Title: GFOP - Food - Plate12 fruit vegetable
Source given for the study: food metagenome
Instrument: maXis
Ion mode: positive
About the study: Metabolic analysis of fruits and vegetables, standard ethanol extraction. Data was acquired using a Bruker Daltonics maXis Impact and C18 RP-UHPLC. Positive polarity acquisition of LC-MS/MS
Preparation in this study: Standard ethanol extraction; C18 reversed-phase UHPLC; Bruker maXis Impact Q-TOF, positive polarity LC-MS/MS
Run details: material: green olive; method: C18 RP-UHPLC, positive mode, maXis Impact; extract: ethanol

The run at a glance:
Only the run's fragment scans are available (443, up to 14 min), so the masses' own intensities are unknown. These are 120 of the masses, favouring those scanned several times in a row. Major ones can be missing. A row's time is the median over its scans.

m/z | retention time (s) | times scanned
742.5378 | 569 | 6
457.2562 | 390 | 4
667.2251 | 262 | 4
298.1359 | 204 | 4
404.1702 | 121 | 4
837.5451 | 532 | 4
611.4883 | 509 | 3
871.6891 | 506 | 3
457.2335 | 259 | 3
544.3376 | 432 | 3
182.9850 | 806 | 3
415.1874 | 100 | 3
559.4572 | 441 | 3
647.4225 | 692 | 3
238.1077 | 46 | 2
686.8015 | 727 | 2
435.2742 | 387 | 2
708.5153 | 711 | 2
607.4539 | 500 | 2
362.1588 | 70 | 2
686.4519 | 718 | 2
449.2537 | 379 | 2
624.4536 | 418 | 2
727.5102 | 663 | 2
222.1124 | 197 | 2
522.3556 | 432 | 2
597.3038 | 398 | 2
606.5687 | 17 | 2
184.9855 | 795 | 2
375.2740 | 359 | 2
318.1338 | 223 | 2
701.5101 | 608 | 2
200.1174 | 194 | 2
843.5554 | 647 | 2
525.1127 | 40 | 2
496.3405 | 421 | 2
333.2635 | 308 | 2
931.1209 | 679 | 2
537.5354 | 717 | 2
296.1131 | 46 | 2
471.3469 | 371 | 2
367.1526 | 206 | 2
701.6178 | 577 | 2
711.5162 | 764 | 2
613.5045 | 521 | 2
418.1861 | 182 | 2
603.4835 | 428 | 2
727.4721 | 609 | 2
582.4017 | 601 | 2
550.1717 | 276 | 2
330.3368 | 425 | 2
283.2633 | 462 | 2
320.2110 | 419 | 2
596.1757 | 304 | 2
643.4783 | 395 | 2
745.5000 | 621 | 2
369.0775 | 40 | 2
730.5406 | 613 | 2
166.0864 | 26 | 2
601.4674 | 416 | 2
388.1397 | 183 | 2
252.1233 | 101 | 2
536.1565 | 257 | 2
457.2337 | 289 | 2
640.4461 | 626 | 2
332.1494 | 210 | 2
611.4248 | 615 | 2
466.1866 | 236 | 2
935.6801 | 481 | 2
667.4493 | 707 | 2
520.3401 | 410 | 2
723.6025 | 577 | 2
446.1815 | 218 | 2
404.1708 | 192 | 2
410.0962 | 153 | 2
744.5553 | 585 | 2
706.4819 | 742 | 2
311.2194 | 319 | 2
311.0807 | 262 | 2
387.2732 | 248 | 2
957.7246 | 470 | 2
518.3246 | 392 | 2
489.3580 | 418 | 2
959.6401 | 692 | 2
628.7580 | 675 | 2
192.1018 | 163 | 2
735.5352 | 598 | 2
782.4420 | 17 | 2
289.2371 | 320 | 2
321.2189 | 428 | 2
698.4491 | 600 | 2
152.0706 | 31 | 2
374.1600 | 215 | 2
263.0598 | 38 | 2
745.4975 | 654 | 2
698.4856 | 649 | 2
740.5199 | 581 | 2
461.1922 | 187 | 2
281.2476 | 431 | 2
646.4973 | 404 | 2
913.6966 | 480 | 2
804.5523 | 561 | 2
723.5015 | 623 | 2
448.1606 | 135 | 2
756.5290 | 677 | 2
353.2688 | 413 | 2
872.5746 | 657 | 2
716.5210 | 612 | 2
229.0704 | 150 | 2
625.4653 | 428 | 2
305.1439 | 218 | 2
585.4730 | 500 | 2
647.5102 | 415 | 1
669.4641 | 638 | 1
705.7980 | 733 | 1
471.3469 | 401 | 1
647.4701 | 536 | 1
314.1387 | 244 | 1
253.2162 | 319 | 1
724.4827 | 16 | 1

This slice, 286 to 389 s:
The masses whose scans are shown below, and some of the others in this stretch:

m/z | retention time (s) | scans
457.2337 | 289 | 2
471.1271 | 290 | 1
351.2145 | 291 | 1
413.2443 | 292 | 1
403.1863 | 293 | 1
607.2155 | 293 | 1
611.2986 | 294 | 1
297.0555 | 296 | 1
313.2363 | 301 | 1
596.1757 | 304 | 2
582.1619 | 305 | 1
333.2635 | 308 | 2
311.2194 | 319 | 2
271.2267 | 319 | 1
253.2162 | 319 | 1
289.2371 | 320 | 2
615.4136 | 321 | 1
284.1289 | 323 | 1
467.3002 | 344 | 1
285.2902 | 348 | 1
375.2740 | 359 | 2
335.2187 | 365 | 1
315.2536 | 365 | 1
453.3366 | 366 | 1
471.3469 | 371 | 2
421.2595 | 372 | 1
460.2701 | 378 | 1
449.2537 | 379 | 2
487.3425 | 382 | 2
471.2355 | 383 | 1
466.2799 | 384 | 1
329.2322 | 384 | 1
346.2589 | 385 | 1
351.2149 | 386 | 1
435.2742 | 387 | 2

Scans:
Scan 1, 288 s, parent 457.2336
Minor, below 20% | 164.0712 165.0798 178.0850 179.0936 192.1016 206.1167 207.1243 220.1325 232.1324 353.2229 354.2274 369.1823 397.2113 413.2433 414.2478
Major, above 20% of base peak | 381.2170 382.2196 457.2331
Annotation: Tentative composition C25H33N2O6+.
Assigned peaks: 164.0712: C9H10NO2+; 192.1016: C11H14NO2+; 206.1167: C12H16NO2+; 220.1325: C13H18NO2+; 232.1324: C14H18NO2+; 353.2229: C22H29N2O2+ (C3H4O4 lost); 369.1823: C21H25N2O4+ (C4H8O2 lost); 381.2170: C23H29N2O3+ (C2H4O3 lost); 397.2113: C23H29N2O4+ (C2H4O2 lost); 413.2433: C24H33N2O4+ (CO2 lost); 457.2331: C25H33N2O6+ (precursor)

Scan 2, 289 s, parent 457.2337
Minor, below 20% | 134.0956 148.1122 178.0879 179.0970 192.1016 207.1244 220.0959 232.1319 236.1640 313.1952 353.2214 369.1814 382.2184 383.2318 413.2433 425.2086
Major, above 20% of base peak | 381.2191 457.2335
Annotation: Tentative composition C25H33N2O6+.

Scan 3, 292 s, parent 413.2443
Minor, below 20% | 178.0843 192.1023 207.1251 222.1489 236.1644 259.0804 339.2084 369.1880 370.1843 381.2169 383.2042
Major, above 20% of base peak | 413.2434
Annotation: Tentative composition C24H33N2O4+.
Assigned peaks: 192.1023: C11H14NO2+; 207.1251: C12H17NO2+•; 222.1489: C13H20NO2+ (C11H13NO2 lost); 236.1644: C14H22NO2+ (C10H11NO2 lost); 381.2169: C23H29N2O3+ (CH4O lost); 413.2434: C24H33N2O4+ (precursor)

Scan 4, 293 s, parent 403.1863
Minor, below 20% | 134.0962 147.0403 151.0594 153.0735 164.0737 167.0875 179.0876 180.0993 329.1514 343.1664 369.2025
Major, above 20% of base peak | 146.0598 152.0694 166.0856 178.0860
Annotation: Tentative composition C21H27N2O6+.
Candidates for C21H26N2O6 [M+H]+, with the chance of each: COC(=O)CCc1c(Cc2[nH]c(C=O)c(C)c2CCC(=O)OC)[nH]c(C=O)c1C, p=12%; not listed, p=88%
Assigned peaks: 134.0962: C9H12N+; 146.0598: C9H8NO+; 147.0403: C4H7N2O4+; 151.0594: C5H11O5+; 166.0856: C9H12NO2+; 178.0860: C10H12NO2+; 343.1664: C19H23N2O4+ (C2H4O2 lost)

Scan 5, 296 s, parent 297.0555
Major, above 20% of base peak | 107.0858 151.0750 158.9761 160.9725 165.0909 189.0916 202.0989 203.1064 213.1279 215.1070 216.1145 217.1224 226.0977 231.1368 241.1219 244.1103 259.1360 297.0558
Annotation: Ion formula C14H15Cl2N2O+; adduct and structure open. This scan alone may not settle the call. Much of the strong signal is not assigned to this ion.

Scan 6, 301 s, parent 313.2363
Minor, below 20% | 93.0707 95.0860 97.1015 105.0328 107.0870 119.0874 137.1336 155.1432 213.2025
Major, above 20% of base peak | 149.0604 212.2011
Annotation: Tentative composition C18H33O4+. This ion alone may not settle the call. Much of the strong signal is not assigned to this ion.

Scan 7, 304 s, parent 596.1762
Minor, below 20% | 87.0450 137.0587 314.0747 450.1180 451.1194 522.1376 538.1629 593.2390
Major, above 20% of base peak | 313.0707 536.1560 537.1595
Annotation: Mass differences fit C2H4O2 to 536.1560, C6H10O4 to 450.1180.

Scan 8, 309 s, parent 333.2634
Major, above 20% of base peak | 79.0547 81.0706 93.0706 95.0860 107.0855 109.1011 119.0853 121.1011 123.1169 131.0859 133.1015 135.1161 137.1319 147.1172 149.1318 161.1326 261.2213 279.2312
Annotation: Likely formula C18H36O5 ([M+H]+, ion C18H37O5+). Class: Fatty Acyls.
Assigned peaks: 79.0547: C6H7+; 81.0706: C6H9+; 93.0706: C7H9+; 95.0860: C7H11+; 107.0855: C8H11+; 109.1011: C8H13+; 119.0853: C9H11+; 121.1011: C9H13+; 123.1169: C9H15+; 131.0859: C10H11+; 133.1015: C10H13+; 135.1161: C10H15+; 137.1319: C10H17+; 147.1172: C11H15+; 149.1318: C11H17+; 161.1326: C12H17+; 261.2213: C18H29O+; 279.2312: C18H31O2+ (3 H2O lost)

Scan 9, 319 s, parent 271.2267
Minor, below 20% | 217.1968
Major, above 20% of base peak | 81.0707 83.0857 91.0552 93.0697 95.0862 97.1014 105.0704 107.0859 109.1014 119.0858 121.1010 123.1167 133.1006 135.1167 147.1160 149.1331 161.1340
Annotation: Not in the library, but it fragments like FA 18:2;O offset by -26.0157 = -C2H2. That gives C16H30O3 ([M+H]+). Reads as C2H2 fewer. The link is tentative.
Assigned peaks: 81.0707: C6H9+ (C10H22O3 lost); 83.0857: C6H11+ (C10H20O3 lost); 93.0697: C7H9+; 95.0862: C7H11+ (C9H20O3 lost); 97.1014: C7H13+ (C9H18O3 lost); 105.0704: C8H9+; 107.0859: C8H11+; 109.1014: C8H13+ (C8H18O3 lost); 119.0858: C9H11+; 121.1010: C9H13+; 123.1167: C9H15+ (C7H16O3 lost); 133.1006: C10H13+; 135.1167: C10H15+; 147.1160: C11H15+; 149.1331: C11H17+

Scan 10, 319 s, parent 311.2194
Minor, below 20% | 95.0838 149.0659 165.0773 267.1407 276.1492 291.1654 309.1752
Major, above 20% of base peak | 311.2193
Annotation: Ion formula C16H32NaO4+; adduct and structure open. This ion alone may not settle the call.

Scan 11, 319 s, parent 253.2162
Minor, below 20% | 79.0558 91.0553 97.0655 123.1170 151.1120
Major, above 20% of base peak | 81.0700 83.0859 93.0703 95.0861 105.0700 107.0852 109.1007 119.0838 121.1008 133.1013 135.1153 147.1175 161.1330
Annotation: Elutes with scan 9, and the two masses fit one molecule, C16H30O3, as [M+H]+ there and [M+H-H2O]+ here. The ion is then C16H29O2+.
Assigned peaks: 81.0700: C6H9+ (C10H20O2 lost); 83.0859: C6H11+ (C10H18O2 lost); 93.0703: C7H9+ (C9H20O2 lost); 95.0861: C7H11+ (C9H18O2 lost); 97.0655: C6H9O+ (C10H20O lost); 105.0700: C8H9+; 107.0852: C8H11+ (C8H18O2 lost); 109.1007: C8H13+ (C8H16O2 lost); 121.1008: C9H13+ (C7H16O2 lost); 123.1170: C9H15+ (C7H14O2 lost); 133.1013: C10H13+; 151.1120: C10H15O+ (C6H14O lost)

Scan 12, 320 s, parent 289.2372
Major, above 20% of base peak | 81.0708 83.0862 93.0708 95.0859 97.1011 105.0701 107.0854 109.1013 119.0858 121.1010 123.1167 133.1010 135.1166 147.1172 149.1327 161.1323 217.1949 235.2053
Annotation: Likely formula C16H32O4 ([M+H]+, ion C16H33O4+).
Candidates for C16H32O4 [M+H]+, with the chance of each: 9,16-dihydroxy-palmitic acid, O=C(O)CCCCCCCC(O)CCCCCCCO, p=6%; 10,16-dihydroxyhexadecanoic acid, O=C(O)CCCCCCCCC(O)CCCCCCO, p=5%; 8,16-dihydroxyhexadecanoic acid, O=C(O)CCCCCCC(O)CCCCCCCCO, p=4%; not listed, p=85%
Assigned peaks: 83.0862: C6H11+; 95.0859: C7H11+; 97.1011: C7H13+ (C9H20O4 lost); 105.0701: C8H9+; 107.0854: C8H11+; 109.1013: C8H13+; 119.0858: C9H11+; 121.1010: C9H13+; 123.1167: C9H15+; 133.1010: C10H13+; 135.1166: C10H15+; 147.1172: C11H15+; 149.1327: C11H17+; 217.1949: C16H25+; 235.2053: C16H27O+ (3 H2O lost)

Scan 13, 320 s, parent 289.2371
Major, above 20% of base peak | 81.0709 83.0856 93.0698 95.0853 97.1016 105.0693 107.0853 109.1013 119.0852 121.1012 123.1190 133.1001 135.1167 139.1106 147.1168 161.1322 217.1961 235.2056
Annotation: Likely formula C16H32O4 ([M+H]+, ion C16H33O4+).
Candidates for C16H32O4 [M+H]+, with the chance of each: 9,16-dihydroxy-palmitic acid, O=C(O)CCCCCCCC(O)CCCCCCCO, p=6%; 10,16-dihydroxyhexadecanoic acid, O=C(O)CCCCCCCCC(O)CCCCCCO, p=5%; 8,16-dihydroxyhexadecanoic acid, O=C(O)CCCCCCC(O)CCCCCCCCO, p=4%; not listed, p=85%
Assigned peaks: 83.0856: C6H11+; 93.0698: C7H9+; 95.0853: C7H11+; 97.1016: C7H13+ (C9H20O4 lost); 105.0693: C8H9+; 107.0853: C8H11+; 109.1013: C8H13+; 119.0852: C9H11+; 121.1012: C9H13+; 133.1001: C10H13+; 135.1167: C10H15+; 139.1106: C9H15O+; 147.1168: C11H15+; 235.2056: C16H27O+ (3 H2O lost)

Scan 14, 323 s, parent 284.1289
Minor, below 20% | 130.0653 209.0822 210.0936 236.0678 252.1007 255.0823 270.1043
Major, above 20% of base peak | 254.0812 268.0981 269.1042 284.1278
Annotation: Tentative composition C17H18NO3+.
Assigned peaks: 130.0653: C9H8N+ (C8H10O3 lost); 209.0822: C14H11NO+•; 252.1007: C16H14NO2+ (CH4O lost); 254.0812: C15H12NO3+ (C2H6 lost); 269.1042: C16H15NO3+•; 284.1278: C17H18NO3+ (precursor)

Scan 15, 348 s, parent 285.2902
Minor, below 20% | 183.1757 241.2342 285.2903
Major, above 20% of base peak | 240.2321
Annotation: [M+H]+ of C17H36N2O; probably N-[3-(Dimethylamino)propyl]dodecanamide, CCCCCCCCCCCC(=O)NCCCN(C)C or a near isomer.
Assigned peaks: 240.2321: C15H30NO+ (C2H7N lost); 285.2903: C17H37N2O+ (precursor)

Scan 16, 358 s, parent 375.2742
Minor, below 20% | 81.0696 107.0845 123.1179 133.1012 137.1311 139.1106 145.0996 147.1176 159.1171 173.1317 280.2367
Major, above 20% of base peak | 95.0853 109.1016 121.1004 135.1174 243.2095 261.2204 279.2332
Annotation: Likely formula C20H38O6 ([M+H]+, ion C20H39O6+). Class: Fatty Acyls.
Assigned peaks: 81.0696: C6H9+; 95.0853: C7H11+; 107.0845: C8H11+; 109.1016: C8H13+; 121.1004: C9H13+; 133.1012: C10H13+; 135.1174: C10H15+; 147.1176: C11H15+; 159.1171: C12H15+; 173.1317: C13H17+; 243.2095: C18H27+; 261.2204: C18H29O+

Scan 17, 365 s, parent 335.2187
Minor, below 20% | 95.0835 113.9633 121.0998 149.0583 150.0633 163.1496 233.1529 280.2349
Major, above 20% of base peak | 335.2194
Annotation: Tentative composition C18H32NaO4+. This scan alone may not settle the call.

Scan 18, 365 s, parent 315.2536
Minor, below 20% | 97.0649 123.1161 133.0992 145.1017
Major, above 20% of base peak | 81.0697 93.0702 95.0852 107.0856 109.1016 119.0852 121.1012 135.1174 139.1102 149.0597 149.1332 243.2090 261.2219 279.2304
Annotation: Tentative composition C18H35O4+.
Assigned peaks: 81.0697: C6H9+; 93.0702: C7H9+; 95.0852: C7H11+; 97.0649: C6H9O+; 107.0856: C8H11+; 109.1016: C8H13+; 119.0852: C9H11+; 121.1012: C9H13+; 123.1161: C9H15+ (C9H20O4 lost); 135.1174: C10H15+; 145.1017: C11H13+; 149.1332: C11H17+; 261.2219: C18H29O+ (3 H2O lost); 279.2304: C18H31O2+ (2 H2O lost)

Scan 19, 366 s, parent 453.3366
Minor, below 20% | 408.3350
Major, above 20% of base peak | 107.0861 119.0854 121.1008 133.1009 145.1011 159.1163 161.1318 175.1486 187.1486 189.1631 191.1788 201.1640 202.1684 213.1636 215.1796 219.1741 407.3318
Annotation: Ion formula C30H45O3+; adduct and structure open. Class: Prenol lipids.
Assigned peaks: 107.0861: C8H11+; 119.0854: C9H11+; 121.1008: C9H13+; 133.1009: C10H13+; 145.1011: C11H13+; 159.1163: C12H15+; 161.1318: C12H17+; 175.1486: C13H19+; 187.1486: C14H19+; 189.1631: C14H21+; 191.1788: C14H23+; 201.1640: C15H21+; 213.1636: C16H21+; 215.1796: C16H23+; 219.1741: C15H23O+; 407.3318: C29H43O+ (CH2O2 lost)

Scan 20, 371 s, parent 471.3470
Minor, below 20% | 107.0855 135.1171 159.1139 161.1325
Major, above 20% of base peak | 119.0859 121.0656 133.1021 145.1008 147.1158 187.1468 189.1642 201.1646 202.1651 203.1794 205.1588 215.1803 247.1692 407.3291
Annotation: Ion formula C30H47O4+; adduct and structure open.
Assigned peaks: 107.0855: C8H11+; 119.0859: C9H11+; 121.0656: C8H9O+; 135.1171: C10H15+; 145.1008: C11H13+; 147.1158: C11H15+; 161.1325: C12H17+; 189.1642: C14H21+; 203.1794: C15H23+; 205.1588: C14H21O+; 247.1692: C16H23O2+; 407.3291: C29H43O+ (CH2O2 + H2O lost)

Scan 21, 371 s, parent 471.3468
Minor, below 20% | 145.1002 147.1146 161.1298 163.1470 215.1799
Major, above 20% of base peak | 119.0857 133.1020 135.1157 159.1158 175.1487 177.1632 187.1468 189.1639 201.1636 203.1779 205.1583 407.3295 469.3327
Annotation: Likely formula C30H46O4 ([M+H]+, ion C30H47O4+). Class: Prenol lipids.
Candidates, with the chance of each: CC1(C)CCC2(C(=O)O)CCC3(C)C(=CCC4C5(C)CCC(=O)C(C)(CO)C5CCC43C)C2C1 as [M+H]+, p=4%; C=C(C)C1CCC2(C(=O)O)CCC3(C)C(CCC4C5(C)CCC(=O)C(C)(C)C5C(O)CC43C)C12 as [M+H]+, p=4%; Asiatic Acid, CC1CCC2(C(=O)O)CCC3(C)C(=CCC4C5(C)CC(O)C(O)C(C)(CO)C5CCC43C)C2C1C as [M+H-H2O]+, p=3%; not listed, p=89%
Assigned peaks: 119.0857: C9H11+; 133.1020: C10H13+; 135.1157: C10H15+; 145.1002: C11H13+; 159.1158: C12H15+; 163.1470: C12H19+; 175.1487: C13H19+; 177.1632: C13H21+; 189.1639: C14H21+; 201.1636: C15H21+; 205.1583: C14H21O+; 215.1799: C16H23+; 407.3295: C29H43O+ (CH2O2 + H2O lost)

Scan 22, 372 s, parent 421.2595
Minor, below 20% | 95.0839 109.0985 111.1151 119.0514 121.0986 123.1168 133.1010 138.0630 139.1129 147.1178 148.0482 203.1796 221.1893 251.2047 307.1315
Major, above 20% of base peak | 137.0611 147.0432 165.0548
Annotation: Tentative composition C24H37O6+.
Assigned peaks: 123.1168: C9H15+; 133.1010: C10H13+; 147.0432: C9H7O2+; 165.0548: C9H9O3+; 203.1796: C15H23+; 221.1893: C15H25O+

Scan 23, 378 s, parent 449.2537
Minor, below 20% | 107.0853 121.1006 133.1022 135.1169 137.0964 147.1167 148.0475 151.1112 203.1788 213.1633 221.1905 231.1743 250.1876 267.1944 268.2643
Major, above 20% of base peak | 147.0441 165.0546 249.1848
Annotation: Likely formula C25H36O7 ([M+H]+, ion C25H37O7+).
Assigned peaks: 107.0853: C8H11+; 121.1006: C9H13+; 135.1169: C10H15+; 137.0964: C9H13O+; 147.0441: C9H7O2+; 147.1167: C11H15+; 151.1112: C10H15O+; 165.0546: C9H9O3+; 203.1788: C15H23+; 213.1633: C16H21+; 221.1905: C15H25O+; 231.1743: C16H23O+; 249.1848: C16H25O2+; 267.1944: C16H27O3+ (C9H10O4 lost)

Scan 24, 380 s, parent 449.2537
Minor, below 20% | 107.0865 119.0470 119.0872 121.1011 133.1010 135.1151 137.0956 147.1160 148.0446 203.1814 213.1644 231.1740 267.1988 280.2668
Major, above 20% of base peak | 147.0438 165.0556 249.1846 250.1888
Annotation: Tentative composition C25H37O7+.
Assigned peaks: 121.1011: C9H13+; 133.1010: C10H13+; 137.0956: C9H13O+; 147.0438: C9H7O2+; 147.1160: C11H15+; 213.1644: C16H21+; 231.1740: C16H23O+; 249.1846: C16H25O2+

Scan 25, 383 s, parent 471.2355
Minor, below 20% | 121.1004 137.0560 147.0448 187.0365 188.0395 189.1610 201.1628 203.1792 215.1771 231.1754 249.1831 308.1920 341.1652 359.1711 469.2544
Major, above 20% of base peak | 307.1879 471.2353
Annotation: Appears at about the same time as scan 23, and the two masses fit one molecule, C25H36O7, as [M+H]+ there and [M+Na]+ here. The ion is then C25H36NaO7+.
Assigned peaks: 187.0365: C9H8NaO3+; 201.1628: C15H21+; 307.1879: C16H28NaO4+ (C9H8O3 lost); 471.2353: C25H36NaO7+ (precursor)

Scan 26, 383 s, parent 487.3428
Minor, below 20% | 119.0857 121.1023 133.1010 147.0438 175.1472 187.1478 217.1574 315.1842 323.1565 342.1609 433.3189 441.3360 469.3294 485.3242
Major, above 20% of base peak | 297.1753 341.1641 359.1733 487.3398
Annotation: Ion formula C30H47O5+; adduct and structure open.

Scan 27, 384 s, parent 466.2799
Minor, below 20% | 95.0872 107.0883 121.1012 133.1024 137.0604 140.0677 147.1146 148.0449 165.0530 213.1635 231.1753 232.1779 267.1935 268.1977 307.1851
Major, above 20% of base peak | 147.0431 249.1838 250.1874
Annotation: Appears at about the same time as scan 23, and together they fit one molecule, C25H36O7, as [M+H]+ there and [M+NH4]+ here. That would make the ion C25H40NO7+.
Assigned peaks: 121.1012: C9H13+; 137.0604: C8H9O2+; 147.0431: C9H7O2+; 213.1635: C16H21+; 249.1838: C16H25O2+

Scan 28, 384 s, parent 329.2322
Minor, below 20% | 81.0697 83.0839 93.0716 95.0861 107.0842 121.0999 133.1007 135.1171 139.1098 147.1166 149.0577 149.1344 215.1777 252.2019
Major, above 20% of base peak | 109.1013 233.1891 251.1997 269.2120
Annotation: Likely formula C18H32O5 ([M+H]+, ion C18H33O5+).
Candidates for C18H32O5 [M+H]+, with the chance of each: CC(=O)OCCCCCCCC(=O)CCCCCCCC(=O)O (in silico), p=12%; CC(=O)OCCCCCCC(=O)CCCCCCCCC(=O)O (in silico), p=3%; not listed, p=85%
Assigned peaks: 81.0697: C6H9+; 95.0861: C7H11+; 109.1013: C8H13+; 133.1007: C10H13+; 135.1171: C10H15+ (C8H18O5 lost); 147.1166: C11H15+; 233.1891: C16H25O+; 251.1997: C16H27O2+ (C2H6O3 lost); 269.2120: C16H29O3+ (C2H4O2 lost)

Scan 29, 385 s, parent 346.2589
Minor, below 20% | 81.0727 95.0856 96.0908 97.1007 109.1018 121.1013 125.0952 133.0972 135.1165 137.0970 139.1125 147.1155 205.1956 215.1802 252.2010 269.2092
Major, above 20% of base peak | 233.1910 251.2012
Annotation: Elutes with scan 28, and together they fit one molecule, C18H32O5, as [M+H]+ there and [M+NH4]+ here. So this ion is probably C18H36NO5+.
Assigned peaks: 95.0856: C7H11+; 97.1007: C7H13+; 109.1018: C8H13+; 121.1013: C9H13+; 125.0952: C8H13O+; 135.1165: C10H15+; 139.1125: C9H15O+; 205.1956: C15H25+; 215.1802: C16H23+; 251.2012: C16H27O2+

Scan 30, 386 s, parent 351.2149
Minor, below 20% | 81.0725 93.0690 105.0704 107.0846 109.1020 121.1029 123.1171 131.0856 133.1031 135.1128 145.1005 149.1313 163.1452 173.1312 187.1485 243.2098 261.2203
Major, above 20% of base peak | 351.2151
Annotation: Comes out with scan 28, and the two masses fit one molecule, C18H32O5, as [M+H]+ there and [M+Na]+ here. So this ion is probably C18H32NaO5+.
Assigned peaks: 93.0690: C7H9+; 105.0704: C8H9+; 107.0846: C8H11+; 109.1020: C8H13+; 123.1171: C9H15+; 131.0856: C10H11+; 145.1005: C11H13+; 187.1485: C14H19+; 351.2151: C18H32NaO5+ (precursor)

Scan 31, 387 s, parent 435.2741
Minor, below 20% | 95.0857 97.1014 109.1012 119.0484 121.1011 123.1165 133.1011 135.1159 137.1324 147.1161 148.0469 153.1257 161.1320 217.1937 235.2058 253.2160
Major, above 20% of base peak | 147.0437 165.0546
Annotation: Likely formula C25H38O6 ([M+H]+, ion C25H39O6+).
Assigned peaks: 97.1014: C7H13+; 119.0484: C8H7O+; 133.1011: C10H13+; 135.1159: C10H15+; 147.0437: C9H7O2+; 147.1161: C11H15+; 165.0546: C9H9O3+; 235.2058: C16H27O+; 253.2160: C16H29O2+ (C9H10O4 lost)

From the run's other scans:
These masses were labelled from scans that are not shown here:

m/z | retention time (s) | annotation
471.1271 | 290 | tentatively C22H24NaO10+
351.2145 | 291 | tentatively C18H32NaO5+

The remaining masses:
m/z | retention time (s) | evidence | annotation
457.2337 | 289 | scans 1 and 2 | tentatively C25H33N2O6+
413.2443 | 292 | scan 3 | tentatively C24H33N2O4+
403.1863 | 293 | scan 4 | tentatively C21H27N2O6+
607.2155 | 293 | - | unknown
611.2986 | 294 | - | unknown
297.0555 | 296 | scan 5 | probably C14H15Cl2N2O+ (the spectrum may be mixed)
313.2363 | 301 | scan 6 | tentatively C18H33O4+ (the spectrum may be mixed)
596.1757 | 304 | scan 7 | unknown
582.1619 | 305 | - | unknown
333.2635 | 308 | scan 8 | probably C18H36O5 [M+H]+
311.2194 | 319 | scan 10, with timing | probably [M+Na]+ of the molecule that gives 289.2371 (C16H32O4)
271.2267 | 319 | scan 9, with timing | probably [M+H-H2O]+ of the molecule that gives 289.2371 (C16H32O4)
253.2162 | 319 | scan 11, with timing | probably [M+H-2H2O]+ of the molecule that gives 289.2371 (C16H32O4)
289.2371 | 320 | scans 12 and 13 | probably C16H32O4 [M+H]+
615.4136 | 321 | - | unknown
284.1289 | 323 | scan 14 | tentatively C17H18NO3+
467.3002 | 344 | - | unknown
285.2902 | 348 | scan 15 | likely N-[3-(Dimethylamino)propyl]dodecanamide or an isomer, C17H36N2O [M+H]+, usually a lab contaminant
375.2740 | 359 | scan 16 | probably C20H38O6 [M+H]+
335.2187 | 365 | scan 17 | tentatively C18H32NaO4+
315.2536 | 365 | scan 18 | tentatively C18H35O4+
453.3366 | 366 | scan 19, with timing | probably [M+H-H2O]+ of the molecule that gives 471.3469 (C30H46O4)
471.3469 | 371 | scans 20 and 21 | probably C30H46O4 [M+H]+
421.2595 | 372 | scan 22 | tentatively C24H37O6+
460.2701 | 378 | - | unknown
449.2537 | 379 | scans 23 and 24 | probably C25H36O7 [M+H]+
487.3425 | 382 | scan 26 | probably C30H47O5+
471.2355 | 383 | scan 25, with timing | probably [M+Na]+ of the molecule that gives 449.2537 (C25H36O7)
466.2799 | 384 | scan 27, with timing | probably [M+NH4]+ of the molecule that gives 449.2537 (C25H36O7)
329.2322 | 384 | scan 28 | probably C18H32O5 [M+H]+
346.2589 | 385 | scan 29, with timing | probably [M+NH4]+ of the molecule that gives 329.2322 (C18H32O5)
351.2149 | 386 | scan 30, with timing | probably [M+Na]+ of the molecule that gives 329.2322 (C18H32O5)
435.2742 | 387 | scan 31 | probably C25H38O6 [M+H]+

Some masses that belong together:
- At 320 s, 4 masses probably come from one molecule, C16H32O4: 289.2371 [M+H]+, 311.2194 [M+Na]+, 271.2267 [M+H-H2O]+ and 253.2162 [M+H-2H2O]+.
- At 371 s, 2 masses probably come from one molecule, C30H46O4: 471.3469 [M+H]+ and 453.3366 [M+H-H2O]+.
- At 379 s, 3 masses probably come from one molecule, C25H36O7: 449.2537 [M+H]+, 471.2355 [M+Na]+ and 466.2799 [M+NH4]+.
- At 384 s, 3 masses probably come from one molecule, C18H32O5: 329.2322 [M+H]+, 351.2149 [M+Na]+ and 346.2589 [M+NH4]+.